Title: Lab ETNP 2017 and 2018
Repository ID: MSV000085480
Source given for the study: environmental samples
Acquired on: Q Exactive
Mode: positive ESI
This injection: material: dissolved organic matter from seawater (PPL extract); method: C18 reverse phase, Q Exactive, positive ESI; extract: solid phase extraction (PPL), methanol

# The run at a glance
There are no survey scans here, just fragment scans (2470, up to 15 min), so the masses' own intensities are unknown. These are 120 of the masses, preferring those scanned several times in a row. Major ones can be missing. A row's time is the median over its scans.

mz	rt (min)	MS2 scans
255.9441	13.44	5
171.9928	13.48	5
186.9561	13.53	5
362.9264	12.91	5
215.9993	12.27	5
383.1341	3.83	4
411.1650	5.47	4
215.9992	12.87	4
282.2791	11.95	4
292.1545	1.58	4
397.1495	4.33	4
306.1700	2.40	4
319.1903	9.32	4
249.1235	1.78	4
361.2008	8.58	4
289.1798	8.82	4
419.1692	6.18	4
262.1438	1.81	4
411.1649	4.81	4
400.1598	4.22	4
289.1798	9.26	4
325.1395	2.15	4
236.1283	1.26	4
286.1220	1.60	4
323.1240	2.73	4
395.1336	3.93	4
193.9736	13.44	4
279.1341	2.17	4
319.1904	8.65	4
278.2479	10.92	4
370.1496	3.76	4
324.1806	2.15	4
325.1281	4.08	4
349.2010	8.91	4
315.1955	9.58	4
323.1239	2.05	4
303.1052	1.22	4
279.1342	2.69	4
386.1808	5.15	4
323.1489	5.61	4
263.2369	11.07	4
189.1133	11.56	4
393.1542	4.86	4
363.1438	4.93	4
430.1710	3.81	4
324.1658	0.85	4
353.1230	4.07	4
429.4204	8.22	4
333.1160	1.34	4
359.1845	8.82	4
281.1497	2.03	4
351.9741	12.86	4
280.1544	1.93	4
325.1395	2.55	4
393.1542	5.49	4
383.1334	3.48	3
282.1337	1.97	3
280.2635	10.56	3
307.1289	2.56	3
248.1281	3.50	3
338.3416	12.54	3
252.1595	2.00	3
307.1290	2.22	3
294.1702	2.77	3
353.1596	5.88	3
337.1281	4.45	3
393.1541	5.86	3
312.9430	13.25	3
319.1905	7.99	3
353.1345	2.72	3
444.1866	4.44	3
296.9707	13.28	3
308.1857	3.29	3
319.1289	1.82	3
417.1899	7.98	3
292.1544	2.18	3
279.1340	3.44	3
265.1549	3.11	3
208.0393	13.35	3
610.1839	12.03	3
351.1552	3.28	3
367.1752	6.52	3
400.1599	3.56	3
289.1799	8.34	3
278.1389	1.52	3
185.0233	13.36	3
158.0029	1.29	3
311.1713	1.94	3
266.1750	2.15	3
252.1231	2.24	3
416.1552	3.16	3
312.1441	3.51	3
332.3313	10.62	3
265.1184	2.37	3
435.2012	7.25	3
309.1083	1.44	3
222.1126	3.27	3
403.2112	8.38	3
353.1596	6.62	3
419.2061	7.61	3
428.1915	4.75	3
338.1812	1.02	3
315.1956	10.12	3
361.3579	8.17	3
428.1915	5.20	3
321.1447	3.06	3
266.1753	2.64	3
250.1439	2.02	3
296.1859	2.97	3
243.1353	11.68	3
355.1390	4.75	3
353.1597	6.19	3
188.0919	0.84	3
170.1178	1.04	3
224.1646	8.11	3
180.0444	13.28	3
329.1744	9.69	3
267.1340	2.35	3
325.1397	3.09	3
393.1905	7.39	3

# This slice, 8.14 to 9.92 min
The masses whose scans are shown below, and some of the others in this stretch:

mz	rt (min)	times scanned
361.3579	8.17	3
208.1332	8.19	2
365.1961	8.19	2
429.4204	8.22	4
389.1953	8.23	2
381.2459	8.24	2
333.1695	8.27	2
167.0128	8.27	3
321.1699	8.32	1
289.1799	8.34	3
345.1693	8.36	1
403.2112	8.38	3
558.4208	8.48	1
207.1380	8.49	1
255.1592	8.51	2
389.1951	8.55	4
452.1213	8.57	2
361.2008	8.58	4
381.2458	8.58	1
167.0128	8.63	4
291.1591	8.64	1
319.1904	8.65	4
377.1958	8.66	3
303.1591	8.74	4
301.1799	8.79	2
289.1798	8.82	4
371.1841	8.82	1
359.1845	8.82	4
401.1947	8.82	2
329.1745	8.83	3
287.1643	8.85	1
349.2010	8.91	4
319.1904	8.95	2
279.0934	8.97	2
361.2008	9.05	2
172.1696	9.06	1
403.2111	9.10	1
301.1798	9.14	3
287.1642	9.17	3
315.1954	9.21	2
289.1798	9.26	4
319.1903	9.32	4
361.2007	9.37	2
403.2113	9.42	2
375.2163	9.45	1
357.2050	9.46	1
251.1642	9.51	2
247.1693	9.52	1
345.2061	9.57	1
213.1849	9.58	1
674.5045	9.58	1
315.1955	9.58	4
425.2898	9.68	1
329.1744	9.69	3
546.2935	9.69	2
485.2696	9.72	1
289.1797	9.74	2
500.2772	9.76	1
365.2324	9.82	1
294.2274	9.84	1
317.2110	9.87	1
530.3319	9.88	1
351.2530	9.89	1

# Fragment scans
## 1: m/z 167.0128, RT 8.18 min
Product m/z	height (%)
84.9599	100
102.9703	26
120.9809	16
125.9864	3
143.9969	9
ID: Reads as inorganic or metal-containing ion.

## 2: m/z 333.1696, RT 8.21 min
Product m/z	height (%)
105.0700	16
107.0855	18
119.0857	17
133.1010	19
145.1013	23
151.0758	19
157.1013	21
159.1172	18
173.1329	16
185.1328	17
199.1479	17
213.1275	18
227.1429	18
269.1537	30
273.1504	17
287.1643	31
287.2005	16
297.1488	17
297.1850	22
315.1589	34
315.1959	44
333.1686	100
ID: Ion formula C19H25O5+; adduct and structure open.
Peak formulas, by exact mass:
105.0700: C8H9+
107.0855: C8H11+
119.0857: C9H11+
133.1010: C10H13+
151.0758: C9H11O2+ (C10H14O3 lost)
157.1013: C12H13+ (C7H12O5 lost)
159.1172: C12H15+ (C7H10O5 lost)
173.1329: C13H17+ (C6H8O5 lost)
185.1328: C14H17+ (C5H8O5 lost)
199.1479: C15H19+ (C4H6O5 lost)
213.1275: C15H17O+ (C4H8O4 lost)
227.1429: C16H19O+ (C3H6O4 lost)
269.1537: C18H21O2+ (CH2O2 + H2O lost)
287.1643: C18H23O3+ (CH2O2 lost)
297.1488: C19H21O3+ (2 H2O lost)
315.1589: C19H23O4+ (H2O lost)
333.1686: C19H25O5+ precursor

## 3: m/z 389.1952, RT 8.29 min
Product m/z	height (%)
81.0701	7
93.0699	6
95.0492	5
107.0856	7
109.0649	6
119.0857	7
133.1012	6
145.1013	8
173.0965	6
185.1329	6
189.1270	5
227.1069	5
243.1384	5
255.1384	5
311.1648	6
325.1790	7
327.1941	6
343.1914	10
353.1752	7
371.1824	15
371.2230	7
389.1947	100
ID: Ion formula probably C22H29O6+.
Peak formulas, by exact mass:
81.0701: C6H9+
93.0699: C7H9+
95.0492: C6H7O+
107.0856: C8H11+
109.0649: C7H9O+
119.0857: C9H11+
133.1012: C10H13+
173.0965: C12H13O+
185.1329: C14H17+
189.1270: C13H17O+
227.1069: C15H15O2+ (C7H14O4 lost)
243.1384: C16H19O2+ (C6H10O4 lost)
255.1384: C17H19O2+ (C5H10O4 lost)
311.1648: C20H23O3+ (C2H6O3 lost)
325.1790: C21H25O3+ (CH2O2 + H2O lost)
343.1914: C21H27O4+ (CH2O2 lost)
353.1752: C22H25O4+ (2 H2O lost)
389.1947: C22H29O6+ precursor

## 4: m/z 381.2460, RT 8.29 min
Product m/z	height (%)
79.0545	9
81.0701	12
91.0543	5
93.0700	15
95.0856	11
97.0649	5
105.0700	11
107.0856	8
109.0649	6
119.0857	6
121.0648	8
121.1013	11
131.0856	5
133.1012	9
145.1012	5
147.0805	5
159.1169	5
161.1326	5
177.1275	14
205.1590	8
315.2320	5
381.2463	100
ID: Low-mass fragments fit 161.1326 C12H17+, 159.1169 C12H15+, 133.1012 C10H13+, 131.0856 C10H11+, 121.1013 C9H13+, 121.0648 C8H9O+, 119.0857 C9H11+, 109.0649 C7H9O+, 107.0856 C8H11+, 105.0700 C8H9+, 97.0649 C6H9O+, 95.0856 C7H11+, 93.0700 C7H9+, 91.0543 C7H7+, 81.0701 C6H9+, 79.0545 C6H7+. Formula candidates: C22H37O3S+ 0.47.

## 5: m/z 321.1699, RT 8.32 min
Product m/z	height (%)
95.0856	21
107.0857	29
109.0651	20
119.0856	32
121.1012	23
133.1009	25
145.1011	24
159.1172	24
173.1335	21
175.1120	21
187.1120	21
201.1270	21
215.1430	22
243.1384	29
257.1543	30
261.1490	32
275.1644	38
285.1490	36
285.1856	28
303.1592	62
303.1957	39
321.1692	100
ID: Ion C18H25O5+, likely [M+H]+ of C18H24O5; structure open.
Peak formulas, by exact mass:
95.0856: C7H11+
107.0857: C8H11+
109.0651: C7H9O+
119.0856: C9H11+
121.1012: C9H13+
133.1009: C10H13+ (C8H12O5 lost)
159.1172: C12H15+ (C6H10O5 lost)
173.1335: C13H17+ (C5H8O5 lost)
175.1120: C12H15O+ (C6H10O4 lost)
187.1120: C13H15O+ (C5H10O4 lost)
201.1270: C14H17O+ (C4H8O4 lost)
215.1430: C15H19O+ (C3H6O4 lost)
243.1384: C16H19O2+ (C2H6O3 lost)
257.1543: C17H21O2+ (CH2O2 + H2O lost)
261.1490: C16H21O3+ (C2H4O2 lost)
275.1644: C17H23O3+ (CH2O2 lost)
285.1490: C18H21O3+ (2 H2O lost)
303.1592: C18H23O4+ (H2O lost)
321.1692: C18H25O5+ precursor

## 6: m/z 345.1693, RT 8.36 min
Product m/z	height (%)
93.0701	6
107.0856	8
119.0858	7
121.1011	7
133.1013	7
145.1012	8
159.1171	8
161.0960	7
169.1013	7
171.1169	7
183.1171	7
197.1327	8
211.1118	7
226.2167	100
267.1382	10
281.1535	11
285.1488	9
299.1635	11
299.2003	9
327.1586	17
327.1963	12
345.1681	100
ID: Ion formula C20H25O5+; adduct and structure open.

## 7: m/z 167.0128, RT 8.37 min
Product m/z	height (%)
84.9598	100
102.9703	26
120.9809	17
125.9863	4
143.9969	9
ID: Reads as inorganic or metal-containing ion.

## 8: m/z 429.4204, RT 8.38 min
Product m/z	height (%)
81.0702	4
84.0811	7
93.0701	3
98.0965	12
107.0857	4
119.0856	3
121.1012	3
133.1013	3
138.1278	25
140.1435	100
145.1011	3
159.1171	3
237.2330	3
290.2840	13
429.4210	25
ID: Tentatively CC(C)=CCNCCCCN(CC=C(C)C)CC1C(C)=CCC2C(C)(C)CCCC12C or a related isomer (C29H52N2, [M+H]+).
Candidates for C29H52N2 [M+H]+, with the chance of each:
CC(C)=CCNCCCCN(CC=C(C)C)CC1C(C)=CCC2C(C)(C)CCCC12C (43%)
none of these (57%)
Peak formulas, by exact mass:
84.0811: C5H10N+
98.0965: C6H12N+
138.1278: C9H16N+
140.1435: C9H18N+
290.2840: C20H36N+ (C9H17N lost)
429.4210: C29H53N2+ precursor

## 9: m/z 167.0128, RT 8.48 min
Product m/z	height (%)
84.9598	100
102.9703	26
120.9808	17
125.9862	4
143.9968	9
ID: Reads as inorganic or metal-containing ion.

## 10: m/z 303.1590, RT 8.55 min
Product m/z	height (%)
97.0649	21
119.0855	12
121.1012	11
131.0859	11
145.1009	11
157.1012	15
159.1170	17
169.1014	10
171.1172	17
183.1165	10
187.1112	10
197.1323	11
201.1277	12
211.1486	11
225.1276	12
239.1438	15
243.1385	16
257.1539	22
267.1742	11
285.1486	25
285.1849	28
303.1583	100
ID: Ion formula C18H23O4+; adduct and structure open.
Peak formulas, by exact mass:
97.0649: C6H9O+
119.0855: C9H11+ (C9H12O4 lost)
121.1012: C9H13+ (C9H10O4 lost)
131.0859: C10H11+ (C8H12O4 lost)
157.1012: C12H13+ (C6H10O4 lost)
159.1170: C12H15+ (C6H8O4 lost)
169.1014: C13H13+ (C5H10O4 lost)
171.1172: C13H15+ (C5H8O4 lost)
183.1165: C14H15+ (C4H8O4 lost)
187.1112: C13H15O+ (C5H8O3 lost)
197.1323: C15H17+ (C3H6O4 lost)
201.1277: C14H17O+ (C4H6O3 lost)
211.1486: C16H19+ (C2H4O4 lost)
225.1276: C16H17O+ (C2H6O3 lost)
239.1438: C17H19O+ (CH2O2 + H2O lost)
243.1385: C16H19O2+ (C2H4O2 lost)
257.1539: C17H21O2+ (CH2O2 lost)
285.1486: C18H21O3+ (H2O lost)
303.1583: C18H23O4+ precursor

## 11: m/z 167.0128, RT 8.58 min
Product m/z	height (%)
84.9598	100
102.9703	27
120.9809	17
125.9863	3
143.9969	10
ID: Reads as inorganic or metal-containing ion.

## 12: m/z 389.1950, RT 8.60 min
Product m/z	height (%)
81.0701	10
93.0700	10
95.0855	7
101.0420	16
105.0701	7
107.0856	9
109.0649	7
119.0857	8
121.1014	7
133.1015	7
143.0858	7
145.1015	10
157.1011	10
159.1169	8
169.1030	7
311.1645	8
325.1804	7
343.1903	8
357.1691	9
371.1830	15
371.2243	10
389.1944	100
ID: Ion formula C22H29O6+; adduct and structure open.
Peak formulas, by exact mass:
81.0701: C6H9+
93.0700: C7H9+
95.0855: C7H11+
105.0701: C8H9+
107.0856: C8H11+
109.0649: C7H9O+
119.0857: C9H11+
121.1014: C9H13+
133.1015: C10H13+
143.0858: C11H11+
157.1011: C12H13+
159.1169: C12H15+
311.1645: C20H23O3+ (C2H6O3 lost)
325.1804: C21H25O3+ (CH2O2 + H2O lost)
343.1903: C21H27O4+ (CH2O2 lost)
357.1691: C21H25O5+ (CH4O lost)
389.1944: C22H29O6+ precursor

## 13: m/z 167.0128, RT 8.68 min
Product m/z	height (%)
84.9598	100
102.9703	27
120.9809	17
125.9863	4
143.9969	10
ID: Reads as inorganic or metal-containing ion.

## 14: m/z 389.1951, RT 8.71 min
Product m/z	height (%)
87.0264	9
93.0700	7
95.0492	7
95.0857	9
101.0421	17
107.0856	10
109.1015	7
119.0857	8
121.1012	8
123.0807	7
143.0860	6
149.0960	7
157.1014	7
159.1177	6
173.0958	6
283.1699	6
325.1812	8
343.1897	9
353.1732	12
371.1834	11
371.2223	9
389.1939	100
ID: Ion formula C22H29O6+; adduct and structure open.
Peak formulas, by exact mass:
93.0700: C7H9+
95.0492: C6H7O+
95.0857: C7H11+
107.0856: C8H11+
109.1015: C8H13+
119.0857: C9H11+
121.1012: C9H13+
123.0807: C8H11O+
143.0860: C11H11+
149.0960: C10H13O+
157.1014: C12H13+
159.1177: C12H15+
173.0958: C12H13O+
283.1699: C19H23O2+ (C3H6O4 lost)
343.1897: C21H27O4+ (CH2O2 lost)
389.1939: C22H29O6+ precursor

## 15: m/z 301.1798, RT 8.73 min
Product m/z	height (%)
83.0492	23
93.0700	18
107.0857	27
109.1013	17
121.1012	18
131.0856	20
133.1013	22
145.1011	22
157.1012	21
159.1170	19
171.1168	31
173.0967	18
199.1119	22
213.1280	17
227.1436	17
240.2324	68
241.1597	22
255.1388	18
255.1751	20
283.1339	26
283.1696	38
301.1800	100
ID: Ion formula C19H25O3+; adduct and structure open.
Peak formulas, by exact mass:
83.0492: C5H7O+
93.0700: C7H9+
107.0857: C8H11+ (C11H14O3 lost)
109.1013: C8H13+ (C11H12O3 lost)
121.1012: C9H13+ (C10H12O3 lost)
131.0856: C10H11+ (C9H14O3 lost)
133.1013: C10H13+ (C9H12O3 lost)
157.1012: C12H13+ (C7H12O3 lost)
159.1170: C12H15+ (C7H10O3 lost)
171.1168: C13H15+ (C6H10O3 lost)
173.0967: C12H13O+ (C7H12O2 lost)
199.1119: C14H15O+ (C5H10O2 lost)
213.1280: C15H17O+ (C4H8O2 lost)
227.1436: C16H19O+ (C3H6O2 lost)
241.1597: C17H21O+ (C2H4O2 lost)
255.1388: C17H19O2+ (C2H6O lost)
255.1751: C18H23O+ (CH2O2 lost)
283.1696: C19H23O2+ (H2O lost)
301.1800: C19H25O3+ precursor

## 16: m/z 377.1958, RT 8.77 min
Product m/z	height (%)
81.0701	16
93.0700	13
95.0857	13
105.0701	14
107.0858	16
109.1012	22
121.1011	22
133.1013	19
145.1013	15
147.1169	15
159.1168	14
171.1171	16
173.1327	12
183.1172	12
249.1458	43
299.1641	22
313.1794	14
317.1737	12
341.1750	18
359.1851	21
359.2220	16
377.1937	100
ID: Losses from the precursor: H2O to 359.1851, 2 H2O to 341.1750, CH2O2 + H2O to 313.1794. Low-mass fragments fit 173.1327 C13H17+, 171.1171 C13H15+, 159.1168 C12H15+, 147.1169 C11H15+, 133.1013 C10H13+, 121.1011 C9H13+, 109.1012 C8H13+, 107.0858 C8H11+, 105.0701 C8H9+, 95.0857 C7H11+, 93.0700 C7H9+, 81.0701 C6H9+.

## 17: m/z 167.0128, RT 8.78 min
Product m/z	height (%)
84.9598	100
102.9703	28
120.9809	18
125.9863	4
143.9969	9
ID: Reads as inorganic or metal-containing ion.

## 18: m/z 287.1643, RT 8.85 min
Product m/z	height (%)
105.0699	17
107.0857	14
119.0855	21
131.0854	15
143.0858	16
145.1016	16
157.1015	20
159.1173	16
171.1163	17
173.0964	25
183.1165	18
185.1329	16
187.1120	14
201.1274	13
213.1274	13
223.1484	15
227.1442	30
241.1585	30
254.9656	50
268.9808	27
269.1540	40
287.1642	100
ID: Ion formula C18H23O3+; adduct and structure open.
Peak formulas, by exact mass:
105.0699: C8H9+ (C10H14O3 lost)
107.0857: C8H11+ (C10H12O3 lost)
119.0855: C9H11+ (C9H12O3 lost)
131.0854: C10H11+ (C8H12O3 lost)
143.0858: C11H11+ (C7H12O3 lost)
157.1015: C12H13+ (C6H10O3 lost)
159.1173: C12H15+ (C6H8O3 lost)
171.1163: C13H15+ (C5H8O3 lost)
173.0964: C12H13O+ (C6H10O2 lost)
183.1165: C14H15+ (C4H8O3 lost)
185.1329: C14H17+ (C4H6O3 lost)
187.1120: C13H15O+ (C5H8O2 lost)
201.1274: C14H17O+ (C4H6O2 lost)
213.1274: C15H17O+ (C3H6O2 lost)
223.1484: C17H19+ (CH2O2 + H2O lost)
241.1585: C17H21O+ (CH2O2 lost)
269.1540: C18H21O2+ (H2O lost)
287.1642: C18H23O3+ precursor

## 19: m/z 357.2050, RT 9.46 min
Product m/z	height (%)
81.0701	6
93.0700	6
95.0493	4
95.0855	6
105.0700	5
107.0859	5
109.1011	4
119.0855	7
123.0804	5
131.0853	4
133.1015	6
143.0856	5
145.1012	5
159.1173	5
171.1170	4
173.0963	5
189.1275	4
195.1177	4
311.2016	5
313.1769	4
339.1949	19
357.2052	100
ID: Ion formula probably C22H29O4+. This scan alone may not settle the call.
Peak formulas, by exact mass:
81.0701: C6H9+
93.0700: C7H9+
95.0493: C6H7O+
95.0855: C7H11+
105.0700: C8H9+
107.0859: C8H11+
109.1011: C8H13+
119.0855: C9H11+
123.0804: C8H11O+
131.0853: C10H11+
133.1015: C10H13+
143.0856: C11H11+
159.1173: C12H15+ (C10H14O4 lost)
171.1170: C13H15+ (C9H14O4 lost)
173.0963: C12H13O+ (C10H16O3 lost)
189.1275: C13H17O+ (C9H12O3 lost)
195.1177: C15H15+ (C7H14O4 lost)
311.2016: C21H27O2+ (CH2O2 lost)
339.1949: C22H27O3+ (H2O lost)
357.2052: C22H29O4+ precursor

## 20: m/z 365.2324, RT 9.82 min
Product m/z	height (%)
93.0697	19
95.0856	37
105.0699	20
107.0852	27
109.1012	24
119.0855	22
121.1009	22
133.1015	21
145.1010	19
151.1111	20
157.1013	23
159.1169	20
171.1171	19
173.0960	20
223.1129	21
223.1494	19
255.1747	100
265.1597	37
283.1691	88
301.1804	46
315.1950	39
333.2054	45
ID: Ion formula C21H33O5+; adduct and structure open.
Peak formulas, by exact mass:
93.0697: C7H9+
95.0856: C7H11+
105.0699: C8H9+
107.0852: C8H11+
109.1012: C8H13+
119.0855: C9H11+
121.1009: C9H13+
133.1015: C10H13+
151.1111: C10H15O+
157.1013: C12H13+
159.1169: C12H15+
171.1171: C13H15+ (C8H18O5 lost)
173.0960: C12H13O+ (C9H20O4 lost)
255.1747: C18H23O+
265.1597: C19H21O+
283.1691: C19H23O2+
301.1804: C19H25O3+
315.1950: C20H27O3+
333.2054: C20H29O4+ (CH4O lost)

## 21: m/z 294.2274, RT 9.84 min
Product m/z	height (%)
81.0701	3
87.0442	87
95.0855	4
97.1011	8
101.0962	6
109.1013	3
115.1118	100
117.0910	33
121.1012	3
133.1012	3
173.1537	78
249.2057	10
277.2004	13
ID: Ion C14H32NO5+, likely [M+NH4]+ of C14H28O5; structure open.
Candidates for C14H28O5 [M+NH4]+, with the chance of each:
2-[2-(2-butoxypropoxy)propoxy]propyl formate, CCCCOC(C)COC(C)COC(C)COC=O (9%)
CCCCOCC(C)OCC(C)OCC(C)OC=O (in silico) (7%)
CCCCOCCCOCCCOCCCOC=O (in silico) (3%)
2-[2-(2-butan-2-yloxypropoxy)propoxy]propyl formate, CCC(C)OC(C)COC(C)COC(C)COC=O (3%)
none of these (78%)
Peak formulas, by exact mass:
87.0442: C4H7O2+
97.1011: C7H13+
101.0962: C6H13O+ (C8H19NO4 lost)
115.1118: C7H15O+ (C7H17NO4 lost)
117.0910: C6H13O2+ (C8H19NO3 lost)
173.1537: C10H21O2+ (C4H11NO3 lost)
249.2057: C13H29O4+ (CH3NO lost)
277.2004: C14H29O5+ (NH3 lost)

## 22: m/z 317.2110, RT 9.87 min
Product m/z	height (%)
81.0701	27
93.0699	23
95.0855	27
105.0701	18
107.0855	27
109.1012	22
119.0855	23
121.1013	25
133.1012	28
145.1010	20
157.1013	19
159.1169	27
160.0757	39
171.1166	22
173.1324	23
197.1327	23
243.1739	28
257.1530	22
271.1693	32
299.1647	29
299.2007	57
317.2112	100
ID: Ion formula C20H29O3+; adduct and structure open.
Peak formulas, by exact mass:
81.0701: C6H9+
93.0699: C7H9+
95.0855: C7H11+
105.0701: C8H9+
107.0855: C8H11+
109.1012: C8H13+
119.0855: C9H11+ (C11H18O3 lost)
121.1013: C9H13+ (C11H16O3 lost)
133.1012: C10H13+ (C10H16O3 lost)
157.1013: C12H13+ (C8H16O3 lost)
159.1169: C12H15+ (C8H14O3 lost)
171.1166: C13H15+ (C7H14O3 lost)
173.1324: C13H17+ (C7H12O3 lost)
197.1327: C15H17+ (C5H12O3 lost)
243.1739: C17H23O+ (C3H6O2 lost)
257.1530: C17H21O2+ (C3H8O lost)
271.1693: C18H23O2+ (C2H6O lost)
299.2007: C20H27O2+ (H2O lost)
317.2112: C20H29O3+ precursor

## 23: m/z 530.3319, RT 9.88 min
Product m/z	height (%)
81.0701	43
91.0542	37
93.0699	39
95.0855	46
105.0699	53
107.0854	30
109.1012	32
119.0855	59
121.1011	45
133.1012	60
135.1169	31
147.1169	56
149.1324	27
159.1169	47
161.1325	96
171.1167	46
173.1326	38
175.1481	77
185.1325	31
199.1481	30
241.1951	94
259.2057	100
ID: Ion C27H48NO9+, likely [M+NH4]+ of C27H44O9; structure open.
Peak formulas, by exact mass:
81.0701: C6H9+
91.0542: C7H7+
93.0699: C7H9+
95.0855: C7H11+
105.0699: C8H9+
107.0854: C8H11+
109.1012: C8H13+
119.0855: C9H11+
121.1011: C9H13+
133.1012: C10H13+
135.1169: C10H15+
147.1169: C11H15+
149.1324: C11H17+
159.1169: C12H15+
161.1325: C12H17+
171.1167: C13H15+
173.1326: C13H17+
175.1481: C13H19+
185.1325: C14H17+
199.1481: C15H19+
241.1951: C18H25+
259.2057: C18H27O+

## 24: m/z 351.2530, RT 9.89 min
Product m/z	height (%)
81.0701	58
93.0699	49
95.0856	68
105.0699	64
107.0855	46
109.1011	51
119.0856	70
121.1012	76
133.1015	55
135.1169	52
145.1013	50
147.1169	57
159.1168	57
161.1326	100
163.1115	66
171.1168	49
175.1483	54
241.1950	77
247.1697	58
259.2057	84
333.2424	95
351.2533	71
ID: Ion formula C21H35O4+; adduct and structure open.
Peak formulas, by exact mass:
81.0701: C6H9+
93.0699: C7H9+
95.0856: C7H11+
105.0699: C8H9+
107.0855: C8H11+
109.1011: C8H13+
119.0856: C9H11+
121.1012: C9H13+
133.1015: C10H13+
135.1169: C10H15+
147.1169: C11H15+
159.1168: C12H15+ (C9H20O4 lost)
161.1326: C12H17+ (C9H18O4 lost)
163.1115: C11H15O+ (C10H20O3 lost)
171.1168: C13H15+
175.1483: C13H19+ (C8H16O4 lost)
241.1950: C18H25+
247.1697: C16H23O2+ (C5H12O2 lost)
259.2057: C18H27O+ (C3H8O3 lost)
333.2424: C21H33O3+ (H2O lost)
351.2533: C21H35O4+ precursor

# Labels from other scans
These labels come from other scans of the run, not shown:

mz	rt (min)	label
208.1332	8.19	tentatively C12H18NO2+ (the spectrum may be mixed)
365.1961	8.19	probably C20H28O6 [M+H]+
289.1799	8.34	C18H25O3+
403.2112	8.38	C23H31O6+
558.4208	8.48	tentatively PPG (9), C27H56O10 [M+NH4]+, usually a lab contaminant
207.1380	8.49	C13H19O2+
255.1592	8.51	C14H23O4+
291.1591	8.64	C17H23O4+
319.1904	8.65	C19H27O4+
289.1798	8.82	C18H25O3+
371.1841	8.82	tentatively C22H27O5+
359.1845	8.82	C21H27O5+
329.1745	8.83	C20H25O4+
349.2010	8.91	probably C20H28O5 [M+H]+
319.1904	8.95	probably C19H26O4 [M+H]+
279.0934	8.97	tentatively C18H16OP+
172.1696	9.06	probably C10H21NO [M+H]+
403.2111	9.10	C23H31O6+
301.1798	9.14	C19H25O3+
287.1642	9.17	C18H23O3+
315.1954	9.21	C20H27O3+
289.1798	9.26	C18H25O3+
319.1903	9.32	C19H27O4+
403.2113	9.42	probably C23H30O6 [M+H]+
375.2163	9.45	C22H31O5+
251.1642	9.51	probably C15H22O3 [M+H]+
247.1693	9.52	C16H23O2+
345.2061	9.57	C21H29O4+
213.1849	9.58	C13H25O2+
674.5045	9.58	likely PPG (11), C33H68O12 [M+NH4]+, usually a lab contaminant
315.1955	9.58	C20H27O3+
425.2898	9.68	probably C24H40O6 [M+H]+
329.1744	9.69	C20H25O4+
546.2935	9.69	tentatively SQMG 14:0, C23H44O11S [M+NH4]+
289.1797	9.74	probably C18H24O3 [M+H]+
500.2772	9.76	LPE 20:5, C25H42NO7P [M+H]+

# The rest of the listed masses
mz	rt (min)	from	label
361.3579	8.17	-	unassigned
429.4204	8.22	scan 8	tentatively CC(C)=CCNCCCCN(CC=C(C)C)CC1C(C)=CCC2C(C)(C)CCCC12C or an isomer, C29H52N2 [M+H]+
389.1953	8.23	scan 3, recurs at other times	tentatively C22H29O6+ (perhaps background, or a peak's tail)
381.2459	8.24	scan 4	unassigned
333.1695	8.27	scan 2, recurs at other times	C19H25O5+ (perhaps background, or a peak's tail)
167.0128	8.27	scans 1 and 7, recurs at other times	probably an inorganic or metal-containing ion (perhaps background, or a peak's tail)
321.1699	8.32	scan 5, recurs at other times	probably C18H24O5 [M+H]+ (perhaps background, or a peak's tail)
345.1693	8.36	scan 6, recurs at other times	probably C20H25O5+ (perhaps background, or a peak's tail)
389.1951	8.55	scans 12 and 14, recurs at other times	C22H29O6+ (perhaps background, or a peak's tail)
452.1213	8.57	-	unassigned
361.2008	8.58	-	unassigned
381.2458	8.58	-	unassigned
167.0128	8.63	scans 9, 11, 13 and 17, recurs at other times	probably an inorganic or metal-containing ion (perhaps background, or a peak's tail)
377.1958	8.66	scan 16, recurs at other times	unassigned (perhaps background, or a peak's tail)
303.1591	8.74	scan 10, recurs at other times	C18H23O4+ (perhaps background, or a peak's tail)
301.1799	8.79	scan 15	C19H25O3+
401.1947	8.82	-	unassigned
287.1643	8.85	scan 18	C18H23O3+
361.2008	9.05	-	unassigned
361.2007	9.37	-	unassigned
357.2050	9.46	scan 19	tentatively C22H29O4+
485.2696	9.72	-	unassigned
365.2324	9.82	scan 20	C21H33O5+
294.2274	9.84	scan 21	probably C14H28O5 [M+NH4]+
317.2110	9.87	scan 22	C20H29O3+
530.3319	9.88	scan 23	probably C27H44O9 [M+NH4]+
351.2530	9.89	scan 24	C21H35O4+